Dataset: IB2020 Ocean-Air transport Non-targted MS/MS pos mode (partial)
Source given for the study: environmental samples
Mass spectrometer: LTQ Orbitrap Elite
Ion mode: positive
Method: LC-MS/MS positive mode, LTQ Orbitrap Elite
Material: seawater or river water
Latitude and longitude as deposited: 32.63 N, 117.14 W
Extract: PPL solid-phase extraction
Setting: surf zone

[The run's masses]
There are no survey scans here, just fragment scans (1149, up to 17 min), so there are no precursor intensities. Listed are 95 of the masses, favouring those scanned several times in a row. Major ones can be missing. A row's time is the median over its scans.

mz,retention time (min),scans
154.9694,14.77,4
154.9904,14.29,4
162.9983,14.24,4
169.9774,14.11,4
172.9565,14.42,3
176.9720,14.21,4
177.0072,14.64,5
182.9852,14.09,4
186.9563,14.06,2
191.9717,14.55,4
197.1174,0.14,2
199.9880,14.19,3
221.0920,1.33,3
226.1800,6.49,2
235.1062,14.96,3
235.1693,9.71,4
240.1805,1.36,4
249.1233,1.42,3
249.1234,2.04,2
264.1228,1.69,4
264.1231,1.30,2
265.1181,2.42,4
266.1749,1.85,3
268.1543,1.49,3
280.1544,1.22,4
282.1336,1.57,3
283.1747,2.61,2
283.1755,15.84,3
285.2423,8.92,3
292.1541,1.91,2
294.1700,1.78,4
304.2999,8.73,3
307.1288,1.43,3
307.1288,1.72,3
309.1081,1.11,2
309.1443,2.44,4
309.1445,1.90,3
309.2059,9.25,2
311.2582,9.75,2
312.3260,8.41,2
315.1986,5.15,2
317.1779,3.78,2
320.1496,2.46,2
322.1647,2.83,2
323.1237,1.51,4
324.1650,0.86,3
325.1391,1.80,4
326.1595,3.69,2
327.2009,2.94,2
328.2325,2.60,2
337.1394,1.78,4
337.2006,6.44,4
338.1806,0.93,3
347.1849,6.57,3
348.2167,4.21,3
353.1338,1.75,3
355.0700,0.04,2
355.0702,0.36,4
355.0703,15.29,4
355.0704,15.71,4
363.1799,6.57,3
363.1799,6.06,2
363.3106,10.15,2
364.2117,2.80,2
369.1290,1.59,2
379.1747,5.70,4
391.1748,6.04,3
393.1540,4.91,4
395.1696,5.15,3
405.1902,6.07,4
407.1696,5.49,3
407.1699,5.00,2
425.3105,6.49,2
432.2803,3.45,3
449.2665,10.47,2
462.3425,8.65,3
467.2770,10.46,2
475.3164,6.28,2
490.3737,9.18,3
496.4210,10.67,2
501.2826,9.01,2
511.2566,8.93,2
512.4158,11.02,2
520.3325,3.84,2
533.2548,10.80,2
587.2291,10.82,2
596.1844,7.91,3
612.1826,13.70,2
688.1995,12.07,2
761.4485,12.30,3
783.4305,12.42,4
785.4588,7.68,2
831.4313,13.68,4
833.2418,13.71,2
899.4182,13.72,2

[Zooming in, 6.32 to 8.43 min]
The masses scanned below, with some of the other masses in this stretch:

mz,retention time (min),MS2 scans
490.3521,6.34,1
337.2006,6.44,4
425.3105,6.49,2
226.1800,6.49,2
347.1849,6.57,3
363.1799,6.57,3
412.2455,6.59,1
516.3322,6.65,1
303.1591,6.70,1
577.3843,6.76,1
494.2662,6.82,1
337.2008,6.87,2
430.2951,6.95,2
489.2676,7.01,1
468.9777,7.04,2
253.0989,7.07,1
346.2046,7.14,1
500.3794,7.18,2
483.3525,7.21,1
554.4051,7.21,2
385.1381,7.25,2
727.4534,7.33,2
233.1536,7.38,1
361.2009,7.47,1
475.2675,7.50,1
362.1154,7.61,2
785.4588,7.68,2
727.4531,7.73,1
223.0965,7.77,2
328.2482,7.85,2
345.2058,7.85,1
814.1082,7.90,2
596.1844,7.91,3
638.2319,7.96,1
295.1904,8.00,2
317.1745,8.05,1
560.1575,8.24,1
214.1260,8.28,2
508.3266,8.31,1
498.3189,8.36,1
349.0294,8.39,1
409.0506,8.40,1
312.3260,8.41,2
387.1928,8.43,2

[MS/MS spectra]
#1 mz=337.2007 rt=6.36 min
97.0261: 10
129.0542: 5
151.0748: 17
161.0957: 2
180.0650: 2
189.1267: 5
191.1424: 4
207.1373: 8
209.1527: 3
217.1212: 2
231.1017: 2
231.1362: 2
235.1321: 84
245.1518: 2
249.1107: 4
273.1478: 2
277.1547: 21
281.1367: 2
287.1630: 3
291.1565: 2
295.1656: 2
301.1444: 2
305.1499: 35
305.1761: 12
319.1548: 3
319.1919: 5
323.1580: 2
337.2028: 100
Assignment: Low-mass fragments fit 151.0748 C9H11O2+, 129.0542 C6H9O3+. Formula: undetermined. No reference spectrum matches.

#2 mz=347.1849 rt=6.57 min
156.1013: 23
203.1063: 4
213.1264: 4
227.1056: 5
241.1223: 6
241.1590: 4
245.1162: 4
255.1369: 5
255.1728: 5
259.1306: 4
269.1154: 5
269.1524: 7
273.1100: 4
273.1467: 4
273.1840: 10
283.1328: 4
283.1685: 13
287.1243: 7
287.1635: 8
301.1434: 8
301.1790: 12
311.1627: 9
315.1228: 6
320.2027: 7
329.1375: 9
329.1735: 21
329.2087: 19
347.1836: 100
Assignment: Ion formula C20H27O5+; adduct and structure open.
Peak formulas, by exact mass: 203.1063 C13H15O2+; 213.1264 C15H17O+; 227.1056 C15H15O2+; 241.1223 C16H17O2+; 245.1162 C15H17O3+; 255.1369 C17H19O2+ (C3H8O3 lost); 255.1728 C18H23O+ (C2H4O4 lost); 269.1154 C17H17O3+; 269.1524 C18H21O2+ (C2H6O3 lost); 273.1467 C17H21O3+ (C3H6O2 lost); 273.1840 C18H25O2+ (C2H2O3 lost); 283.1685 C19H23O2+ (CH2O2 + H2O lost); 287.1635 C18H23O3+ (C2H4O2 lost); 301.1790 C19H25O3+ (CH2O2 lost); 311.1627 C20H23O3+ (2 H2O lost); 329.1735 C20H25O4+ (H2O lost); 347.1836 precursor

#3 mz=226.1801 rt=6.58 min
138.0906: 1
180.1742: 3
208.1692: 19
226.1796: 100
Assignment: C13H24NO2+; most likely C13H23NO2 as [M+H]+. No structure assigned.
Peak formulas, by exact mass: 138.0906 C8H12NO+ (C5H12O lost); 180.1742 C12H22N+ (CH2O2 lost); 208.1692 C13H22NO+ (H2O lost); 226.1796 precursor

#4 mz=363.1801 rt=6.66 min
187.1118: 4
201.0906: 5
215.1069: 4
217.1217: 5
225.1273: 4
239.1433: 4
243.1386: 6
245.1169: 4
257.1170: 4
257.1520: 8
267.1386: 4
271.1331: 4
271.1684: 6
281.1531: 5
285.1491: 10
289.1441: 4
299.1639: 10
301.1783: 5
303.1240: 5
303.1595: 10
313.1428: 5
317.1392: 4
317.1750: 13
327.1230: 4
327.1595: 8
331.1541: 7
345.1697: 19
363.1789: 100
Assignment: C20H27O6+; most likely C20H26O6 as [M+H]+. No structure assigned.

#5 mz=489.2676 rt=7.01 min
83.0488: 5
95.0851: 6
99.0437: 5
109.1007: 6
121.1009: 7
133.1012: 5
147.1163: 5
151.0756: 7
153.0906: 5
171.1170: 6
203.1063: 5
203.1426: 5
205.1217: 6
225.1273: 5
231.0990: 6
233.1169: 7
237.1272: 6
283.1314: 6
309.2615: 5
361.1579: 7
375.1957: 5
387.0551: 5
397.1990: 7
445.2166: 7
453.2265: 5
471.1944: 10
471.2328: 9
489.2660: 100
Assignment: C22H42NaO10+; most likely C22H42O10 as [M+Na]+. No structure assigned. This ion alone may not settle the call.
Peak formulas, by exact mass: 83.0488 C5H7O+; 95.0851 C7H11+; 99.0437 C5H7O2+; 109.1007 C8H13+; 121.1009 C9H13+; 133.1012 C10H13+; 147.1163 C11H15+; 151.0756 C9H11O2+; 153.0906 C9H13O2+; 171.1170 C13H15+; 203.1063 C13H15O2+; 203.1426 C14H19O+; 205.1217 C13H17O2+; 225.1273 C16H17O+; 233.1169 C14H17O3+; 237.1272 C17H17O+; 489.2660 precursor

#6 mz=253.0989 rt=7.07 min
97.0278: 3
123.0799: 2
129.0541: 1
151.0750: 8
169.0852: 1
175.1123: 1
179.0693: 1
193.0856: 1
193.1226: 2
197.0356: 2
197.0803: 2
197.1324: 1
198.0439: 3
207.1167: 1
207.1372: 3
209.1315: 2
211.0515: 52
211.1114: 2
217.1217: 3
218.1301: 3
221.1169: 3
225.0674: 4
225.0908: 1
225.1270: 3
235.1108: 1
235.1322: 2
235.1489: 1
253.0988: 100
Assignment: Tentative composition C14H18ClO2+.
Peak formulas, by exact mass: 97.0278 C5H5O2+; 123.0799 C8H11O+; 151.0750 C9H11O2+; 211.0515 C11H12ClO2+ (C3H6 lost); 217.1217 C14H17O2+ (HCl lost); 225.0674 C12H14ClO2+ (C2H4 lost); 253.0988 precursor

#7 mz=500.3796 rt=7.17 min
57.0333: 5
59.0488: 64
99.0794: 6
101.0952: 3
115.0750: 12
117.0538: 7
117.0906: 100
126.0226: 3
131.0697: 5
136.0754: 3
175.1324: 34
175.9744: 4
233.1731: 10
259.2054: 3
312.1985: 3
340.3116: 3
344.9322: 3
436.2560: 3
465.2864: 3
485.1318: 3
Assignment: [M+NH4]+ of C24H50O9, probably PPG (8), CC(O)COC(C)COC(C)COC(C)COC(C)COC(C)COC(C)COC(C)CO. Class: Organooxygen compounds.
Candidates for C24H50O9 [M+NH4]+, with the chance of each: PPG (8), CC(O)COC(C)COC(C)COC(C)COC(C)COC(C)COC(C)COC(C)CO, p=71%; CC(O)COC(C)COC(C)COC(C)COCC(C)OCC(C)OCC(C)OCC(C)O, p=6%; none of these, p=23%
Peak formulas, by exact mass: 57.0333 C3H5O+; 59.0488 C3H7O+; 99.0794 C6H11O+; 115.0750 C6H11O2+; 117.0538 C5H9O3+; 117.0906 C6H13O2+; 131.0697 C6H11O3+; 175.1324 C9H19O3+; 233.1731 C12H25O4+

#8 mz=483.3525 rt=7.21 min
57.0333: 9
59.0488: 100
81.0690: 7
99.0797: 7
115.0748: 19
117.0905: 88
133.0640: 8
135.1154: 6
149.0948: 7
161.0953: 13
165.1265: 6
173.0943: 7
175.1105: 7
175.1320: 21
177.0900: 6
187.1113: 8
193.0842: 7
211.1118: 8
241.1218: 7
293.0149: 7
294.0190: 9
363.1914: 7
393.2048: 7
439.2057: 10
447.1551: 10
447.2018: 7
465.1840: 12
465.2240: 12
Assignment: Comes out with scan 7, and the two masses fit one molecule, C24H50O9, as [M+NH4]+ there and [M+H]+ here. [M+H]+ of C24H50O9, probably PPG (8), CC(O)COC(C)COC(C)COC(C)COC(C)COC(C)COC(C)COC(C)CO. Class: Organooxygen compounds.
Candidates for C24H50O9 [M+H]+, with the chance of each: PPG (8), CC(O)COC(C)COC(C)COC(C)COC(C)COC(C)COC(C)COC(C)CO, p=76%; CC(O)COC(C)COC(C)COC(C)COCC(C)OCC(C)OCC(C)OCC(C)O, p=7%; none of these, p=17%
Peak formulas, by exact mass: 57.0333 C3H5O+; 59.0488 C3H7O+; 81.0690 C6H9+; 99.0797 C6H11O+; 115.0748 C6H11O2+; 117.0905 C6H13O2+; 133.0640 C9H9O+; 135.1154 C10H15+; 149.0948 C10H13O+; 161.0953 C11H13O+; 165.1265 C11H17O+; 175.1105 C12H15O+; 175.1320 C9H19O3+; 177.0900 C11H13O2+; 187.1113 C13H15O+; 193.0842 C11H13O3+; 211.1118 C15H15O+

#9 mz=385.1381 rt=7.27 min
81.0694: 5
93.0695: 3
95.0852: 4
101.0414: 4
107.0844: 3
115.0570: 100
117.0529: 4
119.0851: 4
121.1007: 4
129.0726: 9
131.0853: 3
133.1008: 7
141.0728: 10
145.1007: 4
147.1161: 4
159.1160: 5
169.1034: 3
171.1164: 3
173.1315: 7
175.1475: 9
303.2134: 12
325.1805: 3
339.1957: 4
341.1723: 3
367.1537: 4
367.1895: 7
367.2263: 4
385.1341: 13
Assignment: Low-mass fragments fit 173.1315 C13H17+, 133.1008 C10H13+, 81.0694 C6H9+. Formula: undetermined. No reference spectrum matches.

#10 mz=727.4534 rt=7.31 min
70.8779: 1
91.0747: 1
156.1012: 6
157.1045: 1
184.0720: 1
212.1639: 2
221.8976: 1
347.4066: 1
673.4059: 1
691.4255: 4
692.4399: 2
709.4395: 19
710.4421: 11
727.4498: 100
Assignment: C41H63N2O9+; most likely C41H62N2O9 as [M+H]+. No structure assigned.
Peak formulas, by exact mass: 156.1012 C8H14NO2+; 212.1639 C12H22NO2+; 709.4395 C41H61N2O8+ (H2O lost); 727.4498 precursor

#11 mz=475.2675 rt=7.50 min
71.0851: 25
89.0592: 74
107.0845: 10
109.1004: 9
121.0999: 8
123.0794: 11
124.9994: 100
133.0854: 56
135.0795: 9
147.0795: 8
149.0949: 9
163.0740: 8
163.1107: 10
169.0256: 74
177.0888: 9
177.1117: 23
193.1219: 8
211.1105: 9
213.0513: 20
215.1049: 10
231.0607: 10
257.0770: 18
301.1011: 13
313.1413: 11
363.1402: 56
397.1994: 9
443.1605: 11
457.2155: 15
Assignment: Low-mass fragments fit 163.1107 C11H15O+, 147.0795 C10H11O+, 135.0795 C9H11O+, 133.0854 C6H13O3+, 109.1004 C8H13+, 89.0592 C4H9O2+, 71.0851 C5H11+. Possible markers: 133.0854 (polyethylene glycol unit), 89.0592 (polyethylene glycol unit). Formula: undetermined. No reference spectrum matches.

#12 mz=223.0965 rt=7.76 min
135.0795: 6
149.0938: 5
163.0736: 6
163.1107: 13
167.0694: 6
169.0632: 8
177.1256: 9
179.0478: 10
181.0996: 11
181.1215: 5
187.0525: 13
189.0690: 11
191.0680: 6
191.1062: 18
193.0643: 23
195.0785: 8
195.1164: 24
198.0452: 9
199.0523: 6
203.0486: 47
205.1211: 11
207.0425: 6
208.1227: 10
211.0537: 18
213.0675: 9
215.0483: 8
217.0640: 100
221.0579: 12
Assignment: Ion formula C12H15O4+; adduct and structure open. A better scan would help confirm this.

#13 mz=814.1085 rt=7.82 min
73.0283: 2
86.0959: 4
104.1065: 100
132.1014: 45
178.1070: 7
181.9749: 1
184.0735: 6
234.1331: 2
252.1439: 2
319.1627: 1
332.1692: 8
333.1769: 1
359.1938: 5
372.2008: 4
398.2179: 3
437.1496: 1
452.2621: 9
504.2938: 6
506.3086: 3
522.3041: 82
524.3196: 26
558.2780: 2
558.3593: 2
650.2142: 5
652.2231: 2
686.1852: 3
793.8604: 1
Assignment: Low-mass fragments fit 132.1014 C6H14NO2+, 104.1065 C5H14NO+. Possible markers: 104.1065 (choline). Formula: undetermined. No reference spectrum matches.

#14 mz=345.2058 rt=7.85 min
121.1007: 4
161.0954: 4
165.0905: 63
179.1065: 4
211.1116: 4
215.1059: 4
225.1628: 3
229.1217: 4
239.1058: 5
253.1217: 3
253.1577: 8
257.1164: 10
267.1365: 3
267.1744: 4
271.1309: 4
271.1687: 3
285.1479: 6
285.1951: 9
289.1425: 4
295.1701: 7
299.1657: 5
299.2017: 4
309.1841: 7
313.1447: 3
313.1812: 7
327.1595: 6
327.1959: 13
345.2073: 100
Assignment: Precursor loses 2 H2O to 309.1841. Candidate ion formulas, none certain: C21H29O4+ 0.89. If right, neutral C21H28O4, [M+H]+. Assuming C21H29O4+: assigned ions: 309.1841 C21H25O2+, 289.1425 C17H21O4+, 285.1479 C18H21O3+, 271.1687 C18H23O2+, 271.1309 C17H19O3+, 267.1365 C18H19O2+, 257.1164 C16H17O3+, 253.1577 C18H21O+, 229.1217 C15H17O2+, 225.1628 C17H21+, 215.1059 C14H15O2+, 211.1116 C15H15O+, 179.1065 C11H15O2+, 165.0905 C10H13O2+, 161.0954 C11H13O+, 121.1007 C9H13+. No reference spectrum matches.

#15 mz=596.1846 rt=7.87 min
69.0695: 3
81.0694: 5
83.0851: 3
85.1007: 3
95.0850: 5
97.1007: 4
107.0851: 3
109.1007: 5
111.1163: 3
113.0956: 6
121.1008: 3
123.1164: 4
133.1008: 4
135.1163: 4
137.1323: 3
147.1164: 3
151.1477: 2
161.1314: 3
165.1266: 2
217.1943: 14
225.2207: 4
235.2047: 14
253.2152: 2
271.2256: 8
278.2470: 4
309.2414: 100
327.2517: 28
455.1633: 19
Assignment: Precursor loses C2H8NO4P to 455.1633. Low-mass fragments fit 113.0956 C7H13O+, 109.1007 C8H13+, 95.0850 C7H11+. Formula: undetermined. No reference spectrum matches.

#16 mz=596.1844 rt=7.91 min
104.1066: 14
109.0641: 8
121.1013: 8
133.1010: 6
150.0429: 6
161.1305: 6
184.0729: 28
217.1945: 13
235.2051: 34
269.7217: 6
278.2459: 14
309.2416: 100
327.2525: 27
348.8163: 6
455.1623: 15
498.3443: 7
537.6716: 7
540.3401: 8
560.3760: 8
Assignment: Low-mass fragments fit 133.1010 C10H13+, 109.0641 C7H9O+, 104.1066 C5H14NO+. Formula: undetermined. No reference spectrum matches.

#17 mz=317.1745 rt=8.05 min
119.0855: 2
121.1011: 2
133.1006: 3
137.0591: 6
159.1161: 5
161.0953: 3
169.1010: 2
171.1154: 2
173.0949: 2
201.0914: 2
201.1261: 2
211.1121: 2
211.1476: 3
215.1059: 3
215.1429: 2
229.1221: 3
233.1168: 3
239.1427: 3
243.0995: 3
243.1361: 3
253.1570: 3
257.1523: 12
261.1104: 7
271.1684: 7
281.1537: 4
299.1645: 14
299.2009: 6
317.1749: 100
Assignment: Ion formula C19H25O4+; adduct and structure open.
Peak formulas, by exact mass: 119.0855 C9H11+; 121.1011 C9H13+; 133.1006 C10H13+; 137.0591 C8H9O2+; 159.1161 C12H15+; 161.0953 C11H13O+; 169.1010 C13H13+; 171.1154 C13H15+; 173.0949 C12H13O+; 201.1261 C14H17O+; 211.1476 C16H19+; 215.1059 C14H15O2+; 215.1429 C15H19O+; 229.1221 C15H17O2+ (C4H8O2 lost); 233.1168 C14H17O3+ (C5H8O lost); 239.1427 C17H19O+ (C2H6O3 lost); 243.1361 C16H19O2+ (C3H6O2 lost); 253.1570 C18H21O+ (CH2O2 + H2O lost); 257.1523 C17H21O2+ (C2H4O2 lost); 261.1104 C15H17O4+ (C4H8 lost); 271.1684 C18H23O2+ (CH2O2 lost); 317.1749 precursor

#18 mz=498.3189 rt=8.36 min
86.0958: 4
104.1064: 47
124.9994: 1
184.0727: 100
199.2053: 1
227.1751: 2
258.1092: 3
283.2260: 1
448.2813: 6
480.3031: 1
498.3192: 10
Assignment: A weak lead: LPC 15:0;O, C23H48NO8P, [M+H]+.
Peak formulas, by exact mass: 104.1064 C5H14NO+; 184.0727 C5H15NO4P+; 448.2813 C22H43NO6P+; 498.3192 precursor

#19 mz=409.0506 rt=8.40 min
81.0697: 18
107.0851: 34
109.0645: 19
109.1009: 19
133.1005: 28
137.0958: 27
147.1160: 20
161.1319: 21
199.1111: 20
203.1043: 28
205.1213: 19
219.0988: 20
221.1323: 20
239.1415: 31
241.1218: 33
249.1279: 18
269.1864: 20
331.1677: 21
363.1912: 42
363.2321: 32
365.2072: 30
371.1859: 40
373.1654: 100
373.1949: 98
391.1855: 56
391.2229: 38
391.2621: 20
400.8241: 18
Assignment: Low-mass fragments fit 161.1319 C12H17+, 147.1160 C11H15+, 137.0958 C9H13O+, 133.1005 C10H13+, 109.1009 C8H13+, 109.0645 C7H9O+, 107.0851 C8H11+, 81.0697 C6H9+. Formula: undetermined. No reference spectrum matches.

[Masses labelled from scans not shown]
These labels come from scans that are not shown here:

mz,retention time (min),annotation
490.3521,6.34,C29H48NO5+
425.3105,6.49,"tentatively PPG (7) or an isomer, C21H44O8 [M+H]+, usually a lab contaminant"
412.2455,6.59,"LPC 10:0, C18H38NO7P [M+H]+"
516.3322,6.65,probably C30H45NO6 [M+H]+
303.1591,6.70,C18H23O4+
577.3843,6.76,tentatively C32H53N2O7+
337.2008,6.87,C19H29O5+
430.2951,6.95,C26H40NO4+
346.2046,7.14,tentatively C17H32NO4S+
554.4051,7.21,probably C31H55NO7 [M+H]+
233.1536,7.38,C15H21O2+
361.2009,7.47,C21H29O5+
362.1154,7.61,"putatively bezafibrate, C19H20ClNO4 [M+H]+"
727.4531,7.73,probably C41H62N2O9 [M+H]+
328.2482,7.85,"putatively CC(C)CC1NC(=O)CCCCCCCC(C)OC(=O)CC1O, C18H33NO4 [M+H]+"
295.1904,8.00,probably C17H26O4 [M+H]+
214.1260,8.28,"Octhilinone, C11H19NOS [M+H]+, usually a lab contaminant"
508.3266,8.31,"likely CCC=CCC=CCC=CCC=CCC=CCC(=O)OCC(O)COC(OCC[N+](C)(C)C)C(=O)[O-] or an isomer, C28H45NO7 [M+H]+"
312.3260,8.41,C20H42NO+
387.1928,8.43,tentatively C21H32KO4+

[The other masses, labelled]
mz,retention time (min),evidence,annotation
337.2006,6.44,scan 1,unknown
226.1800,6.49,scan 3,probably C13H23NO2 [M+H]+
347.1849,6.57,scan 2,C20H27O5+
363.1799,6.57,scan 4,probably C20H26O6 [M+H]+
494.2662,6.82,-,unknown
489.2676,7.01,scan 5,probably C22H42O10 [M+Na]+
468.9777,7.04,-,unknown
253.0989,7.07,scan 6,tentatively C14H18ClO2+
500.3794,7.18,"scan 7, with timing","probably [M+NH4]+ of the molecule that gives 483.3525 (likely PPG (8)), usually a lab contaminant"
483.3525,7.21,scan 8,"likely PPG (8), C24H50O9 [M+H]+, usually a lab contaminant"
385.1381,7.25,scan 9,unknown
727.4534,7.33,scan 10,probably C41H62N2O9 [M+H]+
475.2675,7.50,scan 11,unknown
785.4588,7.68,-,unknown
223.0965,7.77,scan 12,probably C12H15O4+
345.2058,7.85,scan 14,unknown
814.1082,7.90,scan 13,unknown
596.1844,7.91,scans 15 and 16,unknown
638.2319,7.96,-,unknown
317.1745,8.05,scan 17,C19H25O4+
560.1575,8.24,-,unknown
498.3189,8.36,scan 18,"tentatively LPC 15:0;O, C23H48NO8P [M+H]+"
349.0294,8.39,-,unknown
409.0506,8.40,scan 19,unknown

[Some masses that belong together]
- At 7.21 min, 2 masses probably come from one molecule, likely PPG (8) (C24H50O9), usually a lab contaminant: 483.3525 [M+H]+ and 500.3794 [M+NH4]+.